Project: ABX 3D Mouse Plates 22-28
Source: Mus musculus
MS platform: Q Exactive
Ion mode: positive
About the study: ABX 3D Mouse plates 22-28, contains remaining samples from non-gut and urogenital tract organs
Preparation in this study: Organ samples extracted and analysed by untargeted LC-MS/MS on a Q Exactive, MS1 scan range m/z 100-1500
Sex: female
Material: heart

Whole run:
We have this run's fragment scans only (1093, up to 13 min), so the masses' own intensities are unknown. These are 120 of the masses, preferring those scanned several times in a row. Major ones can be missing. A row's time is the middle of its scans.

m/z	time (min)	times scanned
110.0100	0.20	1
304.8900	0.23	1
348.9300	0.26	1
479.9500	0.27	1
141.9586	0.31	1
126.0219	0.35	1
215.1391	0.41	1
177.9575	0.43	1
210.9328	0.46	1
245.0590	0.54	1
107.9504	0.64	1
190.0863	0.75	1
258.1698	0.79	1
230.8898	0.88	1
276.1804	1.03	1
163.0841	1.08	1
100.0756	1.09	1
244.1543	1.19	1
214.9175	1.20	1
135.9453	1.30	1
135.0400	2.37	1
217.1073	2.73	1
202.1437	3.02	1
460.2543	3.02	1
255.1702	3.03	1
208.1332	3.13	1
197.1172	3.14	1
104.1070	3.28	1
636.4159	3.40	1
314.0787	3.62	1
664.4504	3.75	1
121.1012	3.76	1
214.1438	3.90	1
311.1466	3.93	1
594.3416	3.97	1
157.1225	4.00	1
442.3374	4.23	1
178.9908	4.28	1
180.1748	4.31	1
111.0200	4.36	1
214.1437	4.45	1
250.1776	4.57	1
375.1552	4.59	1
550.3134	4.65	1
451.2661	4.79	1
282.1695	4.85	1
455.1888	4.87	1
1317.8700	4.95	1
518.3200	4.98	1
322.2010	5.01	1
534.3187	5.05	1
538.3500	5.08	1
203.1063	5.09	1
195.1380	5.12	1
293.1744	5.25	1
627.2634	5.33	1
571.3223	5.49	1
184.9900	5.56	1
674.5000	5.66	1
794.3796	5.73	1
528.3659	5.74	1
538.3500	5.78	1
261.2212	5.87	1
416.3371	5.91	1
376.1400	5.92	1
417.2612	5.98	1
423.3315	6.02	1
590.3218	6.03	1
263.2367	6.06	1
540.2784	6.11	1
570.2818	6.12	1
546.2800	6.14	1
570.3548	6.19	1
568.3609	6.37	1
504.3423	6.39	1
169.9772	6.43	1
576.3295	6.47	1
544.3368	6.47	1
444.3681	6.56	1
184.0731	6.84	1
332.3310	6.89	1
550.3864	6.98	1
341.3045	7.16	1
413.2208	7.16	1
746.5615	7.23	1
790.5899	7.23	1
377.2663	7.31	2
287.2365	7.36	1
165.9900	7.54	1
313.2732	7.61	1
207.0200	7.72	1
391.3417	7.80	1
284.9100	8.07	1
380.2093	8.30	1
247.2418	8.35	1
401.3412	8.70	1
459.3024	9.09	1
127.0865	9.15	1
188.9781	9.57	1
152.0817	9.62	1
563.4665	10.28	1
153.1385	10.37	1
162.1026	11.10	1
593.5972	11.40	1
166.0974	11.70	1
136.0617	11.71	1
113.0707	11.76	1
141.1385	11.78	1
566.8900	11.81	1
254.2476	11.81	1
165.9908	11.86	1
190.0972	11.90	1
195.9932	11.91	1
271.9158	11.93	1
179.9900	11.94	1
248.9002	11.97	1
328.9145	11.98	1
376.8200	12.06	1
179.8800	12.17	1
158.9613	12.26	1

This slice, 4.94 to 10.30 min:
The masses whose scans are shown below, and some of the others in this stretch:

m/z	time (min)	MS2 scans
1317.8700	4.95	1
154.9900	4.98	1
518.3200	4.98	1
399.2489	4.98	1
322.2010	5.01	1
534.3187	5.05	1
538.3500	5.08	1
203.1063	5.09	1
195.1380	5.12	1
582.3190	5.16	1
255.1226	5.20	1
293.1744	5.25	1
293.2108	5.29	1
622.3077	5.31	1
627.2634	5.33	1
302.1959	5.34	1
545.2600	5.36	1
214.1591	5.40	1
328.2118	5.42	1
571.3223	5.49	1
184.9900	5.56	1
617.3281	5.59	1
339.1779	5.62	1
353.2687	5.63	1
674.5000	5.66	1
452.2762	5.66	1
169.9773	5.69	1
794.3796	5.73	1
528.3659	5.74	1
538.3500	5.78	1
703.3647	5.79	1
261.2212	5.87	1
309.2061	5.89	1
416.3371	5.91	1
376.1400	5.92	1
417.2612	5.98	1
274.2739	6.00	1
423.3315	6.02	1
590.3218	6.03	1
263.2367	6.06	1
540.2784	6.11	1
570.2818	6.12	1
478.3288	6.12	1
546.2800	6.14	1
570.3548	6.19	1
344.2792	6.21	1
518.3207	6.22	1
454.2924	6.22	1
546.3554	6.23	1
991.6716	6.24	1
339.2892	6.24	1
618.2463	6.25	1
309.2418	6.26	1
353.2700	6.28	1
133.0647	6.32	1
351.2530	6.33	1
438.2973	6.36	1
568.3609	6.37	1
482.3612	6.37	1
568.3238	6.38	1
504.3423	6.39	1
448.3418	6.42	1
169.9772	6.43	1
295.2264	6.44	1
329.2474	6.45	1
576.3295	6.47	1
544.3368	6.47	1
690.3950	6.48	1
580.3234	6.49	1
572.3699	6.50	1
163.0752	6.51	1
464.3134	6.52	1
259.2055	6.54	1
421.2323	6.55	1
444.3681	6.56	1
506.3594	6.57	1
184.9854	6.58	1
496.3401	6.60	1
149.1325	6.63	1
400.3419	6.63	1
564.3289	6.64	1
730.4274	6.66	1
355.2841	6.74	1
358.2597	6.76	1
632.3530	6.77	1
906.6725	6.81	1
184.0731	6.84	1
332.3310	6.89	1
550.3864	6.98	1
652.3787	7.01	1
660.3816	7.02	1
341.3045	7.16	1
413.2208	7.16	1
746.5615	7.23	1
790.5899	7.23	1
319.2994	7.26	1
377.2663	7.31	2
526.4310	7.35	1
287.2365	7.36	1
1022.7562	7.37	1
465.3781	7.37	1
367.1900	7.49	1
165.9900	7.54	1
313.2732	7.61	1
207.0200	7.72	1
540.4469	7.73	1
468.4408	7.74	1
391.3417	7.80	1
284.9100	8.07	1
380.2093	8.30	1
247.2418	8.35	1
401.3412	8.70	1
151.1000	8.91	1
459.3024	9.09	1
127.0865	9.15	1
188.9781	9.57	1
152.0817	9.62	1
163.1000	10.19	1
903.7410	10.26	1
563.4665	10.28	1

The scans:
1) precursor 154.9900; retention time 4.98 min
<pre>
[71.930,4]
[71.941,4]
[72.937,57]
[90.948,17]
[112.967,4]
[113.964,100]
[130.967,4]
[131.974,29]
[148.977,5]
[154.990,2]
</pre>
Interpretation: Reads as inorganic or metal-containing ion.

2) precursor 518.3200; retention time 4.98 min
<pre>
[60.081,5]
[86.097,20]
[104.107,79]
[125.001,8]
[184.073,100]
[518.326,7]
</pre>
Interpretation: Low-mass fragments fit 104.107 C5H14NO+, 86.097 C5H12N+. No confident formula. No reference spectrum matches.

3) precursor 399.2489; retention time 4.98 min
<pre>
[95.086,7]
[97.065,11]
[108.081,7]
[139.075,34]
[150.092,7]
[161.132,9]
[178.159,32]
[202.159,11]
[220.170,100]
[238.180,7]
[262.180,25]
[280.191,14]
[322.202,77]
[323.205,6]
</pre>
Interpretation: Likely formula C20H31NO6 ([M+NH4]+, ion C20H35N2O6+). Another ion of the same compound would help confirm this.
Annotated peaks: 322.202 = C18H28NO4+; 280.191 = C16H26NO3+; 262.180 = C16H24NO2+; 238.180 = C14H24NO2+; 220.170 = C14H22NO+; 202.159 = C14H20N+; 178.159 = C12H20N+; 161.132 = C12H17+; 150.092 = C9H12NO+; 139.075 = C8H11O2+; 108.081 = C7H10N+; 97.065 = C6H9O+; 95.086 = C7H11+

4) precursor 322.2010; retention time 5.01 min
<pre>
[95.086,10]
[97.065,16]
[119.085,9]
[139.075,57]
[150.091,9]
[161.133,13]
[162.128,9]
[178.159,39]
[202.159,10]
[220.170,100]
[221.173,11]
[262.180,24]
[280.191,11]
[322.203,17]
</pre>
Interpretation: Ion formula probably C18H28NO4+.
Annotated peaks: 322.203 = C18H28NO4+ (precursor); 280.191 = C16H26NO3+; 262.180 = C16H24NO2+; 220.170 = C14H22NO+; 202.159 = C14H20N+; 178.159 = C12H20N+; 162.128 = C11H16N+; 161.133 = C12H17+; 150.091 = C9H12NO+; 139.075 = C8H11O2+; 119.085 = C9H11+; 97.065 = C6H9O+; 95.086 = C7H11+

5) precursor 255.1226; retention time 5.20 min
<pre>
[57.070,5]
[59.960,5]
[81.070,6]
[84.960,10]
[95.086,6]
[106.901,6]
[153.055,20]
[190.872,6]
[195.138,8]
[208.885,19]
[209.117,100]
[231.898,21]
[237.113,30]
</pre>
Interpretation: The ion is C13H19O5+.
Annotated peaks: 237.113 = C13H17O4+; 209.117 = C12H17O3+; 153.055 = C8H9O3+; 95.086 = C7H11+; 81.070 = C6H9+; 57.070 = C4H9+

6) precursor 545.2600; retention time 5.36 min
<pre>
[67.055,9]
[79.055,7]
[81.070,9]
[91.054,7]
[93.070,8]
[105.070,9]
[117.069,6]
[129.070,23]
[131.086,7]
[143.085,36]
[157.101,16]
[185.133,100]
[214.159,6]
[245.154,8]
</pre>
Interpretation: C33H35F2N2O3+ fits the precursor's mass; [M+H]+ of C33H34F2N2O3. Structure not assigned.
Annotated peaks: 245.154 = C16H21O2+; 214.159 = C15H20N+; 143.085 = C11H11+; 131.086 = C10H11+; 129.070 = C10H9+; 117.069 = C9H9+; 105.070 = C8H9+; 91.054 = C7H7+; 81.070 = C6H9+; 67.055 = C5H7+

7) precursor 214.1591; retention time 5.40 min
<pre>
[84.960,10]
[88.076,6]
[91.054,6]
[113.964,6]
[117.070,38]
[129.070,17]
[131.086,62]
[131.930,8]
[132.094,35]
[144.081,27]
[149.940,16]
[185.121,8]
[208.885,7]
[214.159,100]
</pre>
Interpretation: The ion is C15H20N+.
Annotated peaks: 214.159 = C15H20N+ (precursor); 185.121 = C13H15N+•; 144.081 = C10H10N+; 132.094 = C10H12+•; 131.086 = C10H11+; 129.070 = C10H9+; 117.070 = C9H9+; 91.054 = C7H7+

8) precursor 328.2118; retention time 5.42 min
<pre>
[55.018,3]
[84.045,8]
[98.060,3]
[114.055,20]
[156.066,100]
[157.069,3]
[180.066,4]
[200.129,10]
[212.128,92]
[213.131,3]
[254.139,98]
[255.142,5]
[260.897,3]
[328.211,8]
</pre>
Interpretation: Ion formula probably C17H30NO5+.
Annotated peaks: 328.211 = C17H30NO5+ (precursor); 254.139 = C13H20NO4+; 212.128 = C11H18NO3+; 200.129 = C10H18NO3+; 156.066 = C7H10NO3+; 114.055 = C5H8NO2+; 84.045 = C4H6NO+

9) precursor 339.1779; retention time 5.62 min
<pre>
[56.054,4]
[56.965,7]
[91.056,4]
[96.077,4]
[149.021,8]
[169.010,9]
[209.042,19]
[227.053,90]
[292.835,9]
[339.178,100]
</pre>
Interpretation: Likely formula C16H28O6 ([M+Na]+, ion C16H28NaO6+).
Annotated peaks: 339.178 = C16H28NaO6+ (precursor); 227.053 = C8H12NaO6+; 209.042 = C8H10NaO5+; 169.010 = C5H6NaO5+; 149.021 = C6H6NaO3+

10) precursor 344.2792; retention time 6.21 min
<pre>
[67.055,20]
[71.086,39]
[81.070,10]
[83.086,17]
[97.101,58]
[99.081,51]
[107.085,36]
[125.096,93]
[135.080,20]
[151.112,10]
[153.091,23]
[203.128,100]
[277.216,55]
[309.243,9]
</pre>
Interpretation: The ion is C19H38NO4+. Class: Fatty Acyls.
Annotated peaks: 309.243 = C19H33O3+; 277.216 = C18H29O2+; 203.128 = C10H19O4+; 153.091 = C9H13O2+; 151.112 = C10H15O+; 135.080 = C9H11O+; 125.096 = C8H13O+; 107.085 = C8H11+; 99.081 = C6H11O+; 97.101 = C7H13+; 83.086 = C6H11+; 81.070 = C6H9+; 71.086 = C5H11+; 67.055 = C5H7+

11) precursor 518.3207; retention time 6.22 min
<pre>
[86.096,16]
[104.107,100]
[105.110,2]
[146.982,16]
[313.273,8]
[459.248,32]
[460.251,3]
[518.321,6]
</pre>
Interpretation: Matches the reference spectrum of LPC 16:0: C24H50NO7P, ion [M+Na]+. Compound class: lysophosphatidylcholine.
Annotated peaks: 518.321 = C24H50NNaO7P+ (precursor); 459.248 = C21H41NaO7P+; 313.273 = C19H37O3+; 146.982 = C2H5NaO4P+; 104.107 = C5H14NO+; 86.096 = C5H12N+

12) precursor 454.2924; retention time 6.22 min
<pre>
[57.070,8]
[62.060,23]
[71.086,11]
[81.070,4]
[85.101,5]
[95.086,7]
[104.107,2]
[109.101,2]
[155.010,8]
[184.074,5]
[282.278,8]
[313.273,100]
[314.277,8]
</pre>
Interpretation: LPE 16:0, C21H44NO7P, [M+H]+; lysophosphatidylethanolamine by its class-specific fragments. Branching and the place of the chain on the backbone are not determined.
Annotated peaks: 313.273 = C19H37O3+; 282.278 = C18H36NO+; 155.010 = C3H8O5P+; 95.086 = C7H11+; 85.101 = C6H13+; 71.086 = C5H11+; 62.060 = C2H8NO+; 57.070 = C4H9+

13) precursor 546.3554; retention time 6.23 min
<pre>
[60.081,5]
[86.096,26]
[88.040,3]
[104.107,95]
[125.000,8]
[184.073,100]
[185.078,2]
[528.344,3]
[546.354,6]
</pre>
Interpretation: Level 3: LPC 20:3 | C28H52NO7P | [M+H]+.
Annotated peaks: 546.354 = C28H53NO7P+ (precursor); 184.073 = C5H15NO4P+; 125.000 = C2H6O4P+; 104.107 = C5H14NO+; 86.096 = C5H12N+; 60.081 = C3H10N+

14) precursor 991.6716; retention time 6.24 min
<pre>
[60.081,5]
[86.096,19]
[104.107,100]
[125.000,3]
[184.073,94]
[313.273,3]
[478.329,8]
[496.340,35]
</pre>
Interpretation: Appears at about the same time as scan 11, and the two masses fit one molecule, C24H50NO7P, as [M+Na]+ there and [2M+H]+ here. That would make the ion C48H101N2O14P2+.
Annotated peaks: 496.340 = C24H51NO7P+; 478.329 = C24H49NO6P+; 184.073 = C5H15NO4P+; 104.107 = C5H14NO+; 86.096 = C5H12N+; 60.081 = C3H10N+

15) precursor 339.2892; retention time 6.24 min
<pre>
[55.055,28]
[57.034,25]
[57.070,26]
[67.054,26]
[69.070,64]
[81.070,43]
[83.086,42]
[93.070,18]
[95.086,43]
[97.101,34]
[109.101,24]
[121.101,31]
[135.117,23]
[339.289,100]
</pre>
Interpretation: Likely formula C21H40O4 ([M+H-H2O]+, ion C21H39O3+). Class: Glycerolipids.
Annotated peaks: 339.289 = C21H39O3+ (precursor); 135.117 = C10H15+; 121.101 = C9H13+; 109.101 = C8H13+; 97.101 = C7H13+; 95.086 = C7H11+; 93.070 = C7H9+; 83.086 = C6H11+; 81.070 = C6H9+; 69.070 = C5H9+; 67.054 = C5H7+; 57.070 = C4H9+; 57.034 = C3H5O+; 55.055 = C4H7+

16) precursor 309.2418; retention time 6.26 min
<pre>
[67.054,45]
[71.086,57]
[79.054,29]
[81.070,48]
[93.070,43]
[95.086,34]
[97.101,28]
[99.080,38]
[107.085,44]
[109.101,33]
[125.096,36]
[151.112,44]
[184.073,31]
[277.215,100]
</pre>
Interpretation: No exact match. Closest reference: FA 18:3;O ([M+H]+ 295.2268), shifted by +14.0157 (+CH2). 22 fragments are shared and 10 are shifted. Formula C19H32O3, [M+H]+. Reads as one more CH2 (methylated form or homolog). The formula is firmer than the structure.
Annotated peaks: 277.215 = C18H29O2+; 151.112 = C10H15O+; 125.096 = C8H13O+; 109.101 = C8H13+; 107.085 = C8H11+; 99.080 = C6H11O+; 97.101 = C7H13+; 95.086 = C7H11+; 93.070 = C7H9+; 81.070 = C6H9+; 79.054 = C6H7+; 71.086 = C5H11+; 67.054 = C5H7+

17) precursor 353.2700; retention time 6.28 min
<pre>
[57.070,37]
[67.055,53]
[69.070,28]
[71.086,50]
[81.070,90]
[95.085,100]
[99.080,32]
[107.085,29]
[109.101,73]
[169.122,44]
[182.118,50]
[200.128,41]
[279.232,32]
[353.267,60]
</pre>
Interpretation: The ion is C21H37O4+.
Annotated peaks: 353.267 = C21H37O4+ (precursor); 279.232 = C18H31O2+; 169.122 = C10H17O2+; 109.101 = C8H13+; 107.085 = C8H11+; 99.080 = C6H11O+; 95.085 = C7H11+; 81.070 = C6H9+; 71.086 = C5H11+; 69.070 = C5H9+; 67.055 = C5H7+; 57.070 = C4H9+

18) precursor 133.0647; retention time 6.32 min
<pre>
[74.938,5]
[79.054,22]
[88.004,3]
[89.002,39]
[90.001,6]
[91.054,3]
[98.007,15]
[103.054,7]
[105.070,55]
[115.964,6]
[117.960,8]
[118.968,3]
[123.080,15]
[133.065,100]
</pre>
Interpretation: The ion is C9H9O+. Class: Benzene and substituted derivatives.
Annotated peaks: 133.065 = C9H9O+ (precursor); 105.070 = C8H9+; 103.054 = C8H7+; 91.054 = C7H7+; 79.054 = C6H7+

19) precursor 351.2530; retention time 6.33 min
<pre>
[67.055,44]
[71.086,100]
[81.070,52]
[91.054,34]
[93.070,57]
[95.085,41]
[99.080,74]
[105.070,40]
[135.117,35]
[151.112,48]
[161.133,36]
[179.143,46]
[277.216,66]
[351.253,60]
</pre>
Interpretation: The ion is C21H35O4+.
Annotated peaks: 351.253 = C21H35O4+ (precursor); 277.216 = C18H29O2+; 179.143 = C12H19O+; 161.133 = C12H17+; 151.112 = C10H15O+; 135.117 = C10H15+; 105.070 = C8H9+; 99.080 = C6H11O+; 95.085 = C7H11+; 93.070 = C7H9+; 91.054 = C7H7+; 81.070 = C6H9+; 71.086 = C5H11+; 67.055 = C5H7+

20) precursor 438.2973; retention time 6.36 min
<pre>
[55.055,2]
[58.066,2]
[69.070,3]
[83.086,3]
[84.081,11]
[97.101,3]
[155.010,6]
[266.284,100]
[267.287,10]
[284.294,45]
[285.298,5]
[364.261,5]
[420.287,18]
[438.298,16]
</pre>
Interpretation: LPE O-16:1, C21H44NO6P, [M+H]+ (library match). The chain is known only by its carbons and double bonds. (ether lysophosphatidylethanolamine).
Annotated peaks: 438.298 = C21H45NO6P+ (precursor); 420.287 = C21H43NO5P+; 364.261 = C18H39NO4P+; 284.294 = C18H38NO+; 266.284 = C18H36N+; 155.010 = C3H8O5P+; 97.101 = C7H13+; 84.081 = C5H10N+; 83.086 = C6H11+

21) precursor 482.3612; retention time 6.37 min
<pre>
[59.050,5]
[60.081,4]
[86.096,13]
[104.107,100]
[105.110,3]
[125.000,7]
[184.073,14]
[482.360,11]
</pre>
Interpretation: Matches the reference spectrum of LPC O-16:0: C24H52NO6P, ion [M+H]+. Compound class: ether lysophosphatidylcholine.
Annotated peaks: 482.360 = C24H53NO6P+ (precursor); 184.073 = C5H15NO4P+; 125.000 = C2H6O4P+; 104.107 = C5H14NO+; 86.096 = C5H12N+; 60.081 = C3H10N+

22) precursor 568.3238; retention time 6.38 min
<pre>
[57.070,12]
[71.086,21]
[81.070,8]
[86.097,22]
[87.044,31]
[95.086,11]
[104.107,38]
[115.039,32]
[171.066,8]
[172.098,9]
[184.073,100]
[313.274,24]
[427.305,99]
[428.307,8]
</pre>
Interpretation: The ion is C26H51NO10P+. Class: Glycerophospholipids.
Annotated peaks: 427.305 = C24H43O6+; 313.274 = C19H37O3+; 184.073 = C5H15NO4P+; 172.098 = C8H14NO3+; 171.066 = C8H11O4+; 115.039 = C5H7O3+; 104.107 = C5H14NO+; 95.086 = C7H11+; 87.044 = C4H7O2+; 86.097 = C5H12N+; 81.070 = C6H9+; 71.086 = C5H11+; 57.070 = C4H9+

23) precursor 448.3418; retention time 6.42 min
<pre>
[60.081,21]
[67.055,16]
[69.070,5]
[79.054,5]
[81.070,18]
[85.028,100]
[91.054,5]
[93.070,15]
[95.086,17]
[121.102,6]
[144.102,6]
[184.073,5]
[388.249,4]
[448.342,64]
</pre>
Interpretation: C27H45NO4, seen as [M+H]+: CAR 20:4. The chain is known only by its carbons and double bonds. Class: acylcarnitine.
Annotated peaks: 448.342 = C27H46NO4+ (precursor); 144.102 = C7H14NO2+; 121.102 = C9H13+; 95.086 = C7H11+; 93.070 = C7H9+; 91.054 = C7H7+; 85.028 = C4H5O2+; 81.070 = C6H9+; 79.054 = C6H7+; 69.070 = C5H9+; 67.055 = C5H7+; 60.081 = C3H10N+

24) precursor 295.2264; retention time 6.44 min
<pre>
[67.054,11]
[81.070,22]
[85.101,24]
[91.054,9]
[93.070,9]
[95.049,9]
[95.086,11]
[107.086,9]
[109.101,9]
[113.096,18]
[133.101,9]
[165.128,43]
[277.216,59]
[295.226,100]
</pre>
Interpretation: The ion is C18H31O3+.
Annotated peaks: 295.226 = C18H31O3+ (precursor); 277.216 = C18H29O2+; 165.128 = C11H17O+; 133.101 = C10H13+; 113.096 = C7H13O+; 109.101 = C8H13+; 107.086 = C8H11+; 95.086 = C7H11+; 95.049 = C6H7O+; 93.070 = C7H9+; 91.054 = C7H7+; 85.101 = C6H13+; 81.070 = C6H9+; 67.054 = C5H7+

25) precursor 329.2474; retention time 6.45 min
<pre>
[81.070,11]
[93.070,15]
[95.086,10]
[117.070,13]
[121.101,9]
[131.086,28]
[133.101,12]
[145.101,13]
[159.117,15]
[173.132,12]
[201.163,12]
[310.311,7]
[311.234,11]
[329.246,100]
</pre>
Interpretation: The ion is C22H33O2+.
Annotated peaks: 329.246 = C22H33O2+ (precursor); 201.163 = C15H21+; 173.132 = C13H17+; 159.117 = C12H15+; 145.101 = C11H13+; 133.101 = C10H13+; 131.086 = C10H11+; 121.101 = C9H13+; 117.070 = C9H9+; 95.086 = C7H11+; 93.070 = C7H9+; 81.070 = C6H9+

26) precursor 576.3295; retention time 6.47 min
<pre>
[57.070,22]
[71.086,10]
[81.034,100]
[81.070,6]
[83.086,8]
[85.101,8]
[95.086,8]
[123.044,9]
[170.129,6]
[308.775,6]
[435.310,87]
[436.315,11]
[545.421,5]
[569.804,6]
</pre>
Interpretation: The ion is C28H51NO9P+. Class: Glycerophospholipids.
Annotated peaks: 435.310 = C26H43O5+; 123.044 = C7H7O2+; 95.086 = C7H11+; 85.101 = C6H13+; 83.086 = C6H11+; 81.070 = C6H9+; 81.034 = C5H5O+; 71.086 = C5H11+; 57.070 = C4H9+

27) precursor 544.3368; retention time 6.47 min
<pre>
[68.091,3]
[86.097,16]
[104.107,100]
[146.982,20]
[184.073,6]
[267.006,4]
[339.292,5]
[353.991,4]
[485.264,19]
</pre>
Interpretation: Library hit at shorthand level: LPC 18:1 | C26H52NO7P | [M+Na]+. (lysophosphatidylcholine).
Annotated peaks: 485.264 = C23H43NaO7P+; 146.982 = C2H5NaO4P+; 104.107 = C5H14NO+; 86.097 = C5H12N+

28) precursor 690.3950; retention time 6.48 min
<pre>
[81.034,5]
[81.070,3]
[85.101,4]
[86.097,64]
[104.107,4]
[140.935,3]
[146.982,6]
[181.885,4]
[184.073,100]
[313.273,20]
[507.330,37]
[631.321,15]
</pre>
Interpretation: The ion is C32H62NNaO11P+. Class: Glycerophospholipids.
Annotated peaks: 631.321 = C29H53NaO11P+; 313.273 = C19H37O3+; 146.982 = C2H5NaO4P+; 86.097 = C5H12N+; 85.101 = C6H13+; 81.034 = C5H5O+

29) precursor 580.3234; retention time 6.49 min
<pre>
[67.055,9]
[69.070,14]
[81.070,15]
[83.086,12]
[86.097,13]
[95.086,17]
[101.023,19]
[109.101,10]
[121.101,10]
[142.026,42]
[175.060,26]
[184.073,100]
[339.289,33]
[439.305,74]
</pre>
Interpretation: The ion is C27H51NO10P+. Class: Glycerophospholipids.
Annotated peaks: 439.305 = C25H43O6+; 339.289 = C21H39O3+; 184.073 = C5H15NO4P+; 175.060 = C7H11O5+; 142.026 = C2H9NO4P+; 121.101 = C9H13+; 109.101 = C8H13+; 101.023 = C4H5O3+; 95.086 = C7H11+; 86.097 = C5H12N+; 83.086 = C6H11+; 81.070 = C6H9+; 69.070 = C5H9+; 67.055 = C5H7+

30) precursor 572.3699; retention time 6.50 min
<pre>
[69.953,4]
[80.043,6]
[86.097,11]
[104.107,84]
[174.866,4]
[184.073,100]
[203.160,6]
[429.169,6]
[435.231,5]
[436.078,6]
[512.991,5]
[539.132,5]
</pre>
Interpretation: [M+H]+ of LPC 22:4, C30H54NO7P (rule-based lipid annotation).
Annotated peaks: 184.073 = C5H15NO4P+; 104.107 = C5H14NO+; 86.097 = C5H12N+

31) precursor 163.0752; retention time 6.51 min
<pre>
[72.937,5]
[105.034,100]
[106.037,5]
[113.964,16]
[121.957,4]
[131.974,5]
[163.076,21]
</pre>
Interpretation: The ion is C10H11O2+.
Annotated peaks: 163.076 = C10H11O2+ (precursor); 105.034 = C7H5O+

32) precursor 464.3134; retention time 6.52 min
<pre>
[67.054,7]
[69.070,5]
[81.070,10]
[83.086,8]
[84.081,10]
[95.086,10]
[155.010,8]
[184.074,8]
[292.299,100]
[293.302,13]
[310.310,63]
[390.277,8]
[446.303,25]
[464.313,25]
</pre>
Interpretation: Likely formula C23H46NO6P ([M+H]+, ion C23H47NO6P+). Class: Glycerophospholipids.
Ranked candidates for C23H46NO6P [M+H]+: CCCCCC=CCC=CCCCCCCCCNCCOP(=O)(O)OCC(O)CO (in silico) (13%); not listed (87%)
Annotated peaks: 464.313 = C23H47NO6P+ (precursor); 446.303 = C23H45NO5P+; 390.277 = C20H41NO4P+; 310.310 = C20H40NO+; 292.299 = C20H38N+; 184.074 = C5H15NO4P+; 155.010 = C3H8O5P+; 95.086 = C7H11+; 84.081 = C5H10N+; 83.086 = C6H11+; 81.070 = C6H9+; 69.070 = C5H9+; 67.054 = C5H7+

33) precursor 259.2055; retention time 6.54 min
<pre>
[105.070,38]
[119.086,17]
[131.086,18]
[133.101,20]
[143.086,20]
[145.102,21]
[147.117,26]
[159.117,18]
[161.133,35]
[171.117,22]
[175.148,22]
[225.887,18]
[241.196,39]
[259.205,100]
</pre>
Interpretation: The ion is C18H27O+. Class: Fatty Acyls.
Annotated peaks: 259.205 = C18H27O+ (precursor); 241.196 = C18H25+; 175.148 = C13H19+; 171.117 = C13H15+; 161.133 = C12H17+; 159.117 = C12H15+; 147.117 = C11H15+; 145.102 = C11H13+; 143.086 = C11H11+; 133.101 = C10H13+; 131.086 = C10H11+; 119.086 = C9H11+; 105.070 = C8H9+

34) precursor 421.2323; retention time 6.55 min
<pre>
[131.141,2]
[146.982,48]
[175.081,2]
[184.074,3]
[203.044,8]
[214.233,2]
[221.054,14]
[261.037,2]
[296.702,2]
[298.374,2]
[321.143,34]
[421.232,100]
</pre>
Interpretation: Likely formula C18H39O7P ([M+Na]+, ion C18H39NaO7P+). Class: Organic phosphoric acids and derivatives.
Ranked candidates for C18H39O7P [M+Na]+: Tri(butoxyethyl)phosphate, CCCCOCCOP(=O)(OCCOCCCC)OCCOCCCC (17%); not listed (83%)
Annotated peaks: 421.232 = C18H39NaO7P+ (precursor); 321.143 = C12H27NaO6P+; 221.054 = C6H15NaO5P+; 203.044 = C6H13NaO4P+; 146.982 = C2H5NaO4P+

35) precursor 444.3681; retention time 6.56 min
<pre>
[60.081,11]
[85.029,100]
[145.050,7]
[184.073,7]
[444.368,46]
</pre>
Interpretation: Fragments are those of a acylcarnitine. Mass fits CAR 18:0;O, C25H49NO5, as [M+H]+. The places of the oxygens and of any double bond are not determined.
Annotated peaks: 444.368 = C25H50NO5+ (precursor); 145.050 = C6H9O4+; 85.029 = C4H5O2+; 60.081 = C3H10N+

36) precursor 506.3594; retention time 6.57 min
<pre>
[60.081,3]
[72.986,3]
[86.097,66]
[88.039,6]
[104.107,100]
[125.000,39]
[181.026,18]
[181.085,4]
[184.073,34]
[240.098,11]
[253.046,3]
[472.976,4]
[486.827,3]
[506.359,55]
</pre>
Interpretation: [M+H]+ of LPC O-18:2, C26H52NO6P.
Annotated peaks: 506.359 = C26H53NO6P+ (precursor); 184.073 = C5H15NO4P+; 181.026 = C5H10O5P+; 125.000 = C2H6O4P+; 104.107 = C5H14NO+; 88.039 = C3H6NO2+; 86.097 = C5H12N+

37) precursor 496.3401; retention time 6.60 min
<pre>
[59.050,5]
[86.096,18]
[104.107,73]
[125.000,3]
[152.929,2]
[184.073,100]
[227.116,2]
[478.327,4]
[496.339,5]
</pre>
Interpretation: Fragments are those of a lysophosphatidylcholine. Mass fits LPC 16:0, C24H50NO7P, as [M+H]+.
Annotated peaks: 496.339 = C24H51NO7P+ (precursor); 184.073 = C5H15NO4P+; 104.107 = C5H14NO+; 86.096 = C5H12N+; 59.050 = C3H7O+

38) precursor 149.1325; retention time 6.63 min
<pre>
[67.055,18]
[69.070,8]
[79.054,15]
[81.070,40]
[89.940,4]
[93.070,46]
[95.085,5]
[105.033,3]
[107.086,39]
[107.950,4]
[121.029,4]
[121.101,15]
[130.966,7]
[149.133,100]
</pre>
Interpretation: The ion is C11H17+.
Annotated peaks: 149.133 = C11H17+ (precursor); 121.101 = C9H13+; 107.086 = C8H11+; 95.085 = C7H11+; 93.070 = C7H9+; 81.070 = C6H9+; 79.054 = C6H7+; 69.070 = C5H9+; 67.055 = C5H7+

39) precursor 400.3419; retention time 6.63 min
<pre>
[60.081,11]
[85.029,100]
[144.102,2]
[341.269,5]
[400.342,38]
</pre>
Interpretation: The ion is C23H46NO4+. Class: Fatty Acyls.
Annotated peaks: 400.342 = C23H46NO4+ (precursor); 341.269 = C20H37O4+; 85.029 = C4H5O2+; 60.081 = C3H10N+

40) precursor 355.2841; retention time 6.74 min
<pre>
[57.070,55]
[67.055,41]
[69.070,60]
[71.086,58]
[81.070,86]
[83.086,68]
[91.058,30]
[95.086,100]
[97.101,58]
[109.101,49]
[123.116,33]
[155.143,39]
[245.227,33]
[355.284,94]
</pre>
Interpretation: Likely formula C21H38O4 ([M+H]+, ion C21H39O4+). Class: Fatty Acyls.
Annotated peaks: 355.284 = C21H39O4+ (precursor); 245.227 = C18H29+; 155.143 = C10H19O+; 123.116 = C9H15+; 109.101 = C8H13+; 97.101 = C7H13+; 95.086 = C7H11+; 83.086 = C6H11+; 81.070 = C6H9+; 71.086 = C5H11+; 69.070 = C5H9+; 67.055 = C5H7+; 57.070 = C4H9+

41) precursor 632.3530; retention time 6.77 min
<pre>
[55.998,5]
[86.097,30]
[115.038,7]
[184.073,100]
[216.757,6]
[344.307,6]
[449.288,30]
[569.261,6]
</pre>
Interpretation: The ion is C29H56NNaO10P+. Class: Glycerophospholipids. Another ion of the same compound would help confirm this.
Annotated peaks: 115.038 = C5H7O3+; 86.097 = C5H12N+

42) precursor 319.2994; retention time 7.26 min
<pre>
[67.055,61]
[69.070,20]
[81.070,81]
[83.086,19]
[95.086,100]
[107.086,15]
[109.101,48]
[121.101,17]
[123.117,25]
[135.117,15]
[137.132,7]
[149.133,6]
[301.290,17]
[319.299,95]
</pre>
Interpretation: The ion is C22H39O+. Class: Fatty Acyls.
Annotated peaks: 319.299 = C22H39O+ (precursor); 301.290 = C22H37+; 149.133 = C11H17+; 137.132 = C10H17+; 135.117 = C10H15+; 123.117 = C9H15+; 121.101 = C9H13+; 109.101 = C8H13+; 107.086 = C8H11+; 95.086 = C7H11+; 83.086 = C6H11+; 81.070 = C6H9+; 69.070 = C5H9+; 67.055 = C5H7+

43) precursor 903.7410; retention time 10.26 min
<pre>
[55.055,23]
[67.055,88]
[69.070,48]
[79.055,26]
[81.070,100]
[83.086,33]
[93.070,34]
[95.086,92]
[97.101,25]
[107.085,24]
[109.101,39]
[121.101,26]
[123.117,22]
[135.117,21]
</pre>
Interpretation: Likely formula C57H100O6 ([M+Na]+, ion C57H100NaO6+). Class: Glycerolipids.
Annotated peaks: 135.117 = C10H15+; 123.117 = C9H15+; 121.101 = C9H13+; 109.101 = C8H13+; 107.085 = C8H11+; 97.101 = C7H13+; 95.086 = C7H11+; 93.070 = C7H9+; 83.086 = C6H11+; 81.070 = C6H9+; 79.055 = C6H7+; 69.070 = C5H9+; 67.055 = C5H7+; 55.055 = C4H7+

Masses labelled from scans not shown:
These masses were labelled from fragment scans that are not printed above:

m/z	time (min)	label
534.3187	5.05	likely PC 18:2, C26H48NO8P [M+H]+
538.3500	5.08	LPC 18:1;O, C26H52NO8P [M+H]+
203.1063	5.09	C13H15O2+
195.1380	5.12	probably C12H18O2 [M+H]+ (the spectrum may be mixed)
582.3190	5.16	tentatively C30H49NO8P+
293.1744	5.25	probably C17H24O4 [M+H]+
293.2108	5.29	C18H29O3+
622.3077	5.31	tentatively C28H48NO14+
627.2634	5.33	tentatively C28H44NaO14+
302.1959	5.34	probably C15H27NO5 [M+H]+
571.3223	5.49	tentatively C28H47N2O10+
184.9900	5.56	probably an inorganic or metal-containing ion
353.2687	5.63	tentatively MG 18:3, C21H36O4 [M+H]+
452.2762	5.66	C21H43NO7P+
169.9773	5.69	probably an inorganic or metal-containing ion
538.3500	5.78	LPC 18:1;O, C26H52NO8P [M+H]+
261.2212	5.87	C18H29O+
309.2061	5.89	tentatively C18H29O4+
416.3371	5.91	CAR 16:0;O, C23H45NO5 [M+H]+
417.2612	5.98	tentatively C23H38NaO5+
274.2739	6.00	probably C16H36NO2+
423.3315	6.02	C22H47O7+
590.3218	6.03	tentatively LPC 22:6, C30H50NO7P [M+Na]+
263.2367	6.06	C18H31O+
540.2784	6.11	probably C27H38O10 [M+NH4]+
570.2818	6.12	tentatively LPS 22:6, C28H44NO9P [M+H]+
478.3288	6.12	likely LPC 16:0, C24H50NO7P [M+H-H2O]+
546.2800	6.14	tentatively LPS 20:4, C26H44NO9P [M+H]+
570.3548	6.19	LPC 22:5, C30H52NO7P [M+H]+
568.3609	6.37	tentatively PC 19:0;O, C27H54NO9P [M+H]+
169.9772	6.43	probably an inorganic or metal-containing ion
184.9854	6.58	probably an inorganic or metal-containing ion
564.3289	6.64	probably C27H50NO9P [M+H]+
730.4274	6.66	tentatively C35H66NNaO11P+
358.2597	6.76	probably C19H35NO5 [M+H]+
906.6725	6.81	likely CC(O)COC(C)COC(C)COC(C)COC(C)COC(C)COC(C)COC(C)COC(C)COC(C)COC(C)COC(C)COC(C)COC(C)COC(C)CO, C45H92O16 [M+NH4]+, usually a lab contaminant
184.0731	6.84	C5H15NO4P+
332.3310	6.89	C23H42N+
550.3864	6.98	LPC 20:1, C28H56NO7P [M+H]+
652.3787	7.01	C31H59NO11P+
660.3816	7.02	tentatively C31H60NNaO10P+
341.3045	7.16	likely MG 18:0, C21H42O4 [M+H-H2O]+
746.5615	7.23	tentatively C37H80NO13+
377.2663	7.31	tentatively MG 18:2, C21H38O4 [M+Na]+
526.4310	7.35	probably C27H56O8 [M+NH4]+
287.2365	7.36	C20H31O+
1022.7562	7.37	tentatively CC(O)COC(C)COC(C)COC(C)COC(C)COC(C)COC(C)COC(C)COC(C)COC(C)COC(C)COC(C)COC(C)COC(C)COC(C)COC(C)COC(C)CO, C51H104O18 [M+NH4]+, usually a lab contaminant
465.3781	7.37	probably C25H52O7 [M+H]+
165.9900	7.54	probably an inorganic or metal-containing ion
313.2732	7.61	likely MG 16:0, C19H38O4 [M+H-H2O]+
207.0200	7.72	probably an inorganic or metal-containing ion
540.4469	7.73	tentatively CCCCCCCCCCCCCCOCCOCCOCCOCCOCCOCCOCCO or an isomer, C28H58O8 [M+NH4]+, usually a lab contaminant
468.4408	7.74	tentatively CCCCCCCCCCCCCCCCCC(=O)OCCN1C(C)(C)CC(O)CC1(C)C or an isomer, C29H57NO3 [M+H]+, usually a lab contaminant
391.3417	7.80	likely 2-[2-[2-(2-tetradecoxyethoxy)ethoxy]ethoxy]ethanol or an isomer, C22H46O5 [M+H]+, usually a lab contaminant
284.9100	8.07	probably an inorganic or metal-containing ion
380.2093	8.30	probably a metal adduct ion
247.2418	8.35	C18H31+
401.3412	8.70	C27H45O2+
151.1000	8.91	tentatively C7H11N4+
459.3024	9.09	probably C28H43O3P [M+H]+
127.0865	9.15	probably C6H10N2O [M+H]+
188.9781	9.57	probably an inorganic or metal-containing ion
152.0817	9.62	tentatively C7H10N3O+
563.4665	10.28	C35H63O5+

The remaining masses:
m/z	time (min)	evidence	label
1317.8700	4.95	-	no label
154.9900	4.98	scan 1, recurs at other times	probably an inorganic or metal-containing ion (perhaps background, or a peak's tail)
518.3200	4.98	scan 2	no label
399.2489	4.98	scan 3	probably C20H31NO6 [M+NH4]+
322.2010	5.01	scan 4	tentatively C18H28NO4+
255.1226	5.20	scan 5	C13H19O5+
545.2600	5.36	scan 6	probably C33H34F2N2O3 [M+H]+
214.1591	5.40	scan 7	C15H20N+
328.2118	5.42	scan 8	tentatively C17H30NO5+
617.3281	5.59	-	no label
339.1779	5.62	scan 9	probably C16H28O6 [M+Na]+
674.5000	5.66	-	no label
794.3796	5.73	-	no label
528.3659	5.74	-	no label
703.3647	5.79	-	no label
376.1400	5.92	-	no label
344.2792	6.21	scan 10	C19H38NO4+
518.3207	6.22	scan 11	putatively LPC 16:0, C24H50NO7P [M+Na]+
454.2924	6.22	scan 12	LPE 16:0, C21H44NO7P [M+H]+
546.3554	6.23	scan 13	LPC 20:3, C28H52NO7P [M+H]+
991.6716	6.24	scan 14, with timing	probably [2M+H]+ of the molecule that gives 518.3207 (putatively LPC 16:0)
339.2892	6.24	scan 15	probably C21H40O4 [M+H-H2O]+
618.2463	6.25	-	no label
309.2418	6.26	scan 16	probably C19H32O3 [M+H]+
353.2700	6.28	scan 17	C21H37O4+
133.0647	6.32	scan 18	C9H9O+
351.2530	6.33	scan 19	C21H35O4+
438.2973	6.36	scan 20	putatively LPE O-16:1, C21H44NO6P [M+H]+
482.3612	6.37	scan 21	putatively LPC O-16:0, C24H52NO6P [M+H]+
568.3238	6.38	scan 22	C26H51NO10P+
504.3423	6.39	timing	probably [M+Na]+ of the molecule that gives 482.3612 (putatively LPC O-16:0)
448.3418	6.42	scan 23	putatively CAR 20:4, C27H45NO4 [M+H]+
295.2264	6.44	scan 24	C18H31O3+
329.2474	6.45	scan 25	C22H33O2+
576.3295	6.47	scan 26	C28H51NO9P+
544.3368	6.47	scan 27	putatively LPC 18:1, C26H52NO7P [M+Na]+
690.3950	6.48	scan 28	C32H62NNaO11P+
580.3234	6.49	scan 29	C27H51NO10P+
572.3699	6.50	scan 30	LPC 22:4, C30H54NO7P [M+H]+
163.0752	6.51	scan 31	C10H11O2+
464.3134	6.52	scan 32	probably C23H46NO6P [M+H]+
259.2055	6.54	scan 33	C18H27O+
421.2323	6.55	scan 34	probably C18H39O7P [M+Na]+
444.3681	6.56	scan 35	CAR 18:0;O, C25H49NO5 [M+H]+
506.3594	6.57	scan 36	LPC O-18:2, C26H52NO6P [M+H]+
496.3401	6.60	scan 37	LPC 16:0, C24H50NO7P [M+H]+
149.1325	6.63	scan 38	C11H17+
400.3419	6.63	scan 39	C23H46NO4+
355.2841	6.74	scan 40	probably C21H38O4 [M+H]+
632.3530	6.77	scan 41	probably C29H56NNaO10P+
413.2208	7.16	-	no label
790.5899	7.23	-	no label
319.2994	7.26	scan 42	C22H39O+
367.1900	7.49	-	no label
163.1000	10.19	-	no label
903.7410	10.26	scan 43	probably C57H100O6 [M+Na]+

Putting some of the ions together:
- At 6.22 min, 2 masses probably come from one molecule, putatively LPC 16:0 (C24H50NO7P): 518.3207 [M+Na]+ and 991.6716 [2M+H]+.
- At 6.37 min, 2 masses probably come from one molecule, putatively LPC O-16:0 (C24H52NO6P): 482.3612 [M+H]+ and 504.3423 [M+Na]+.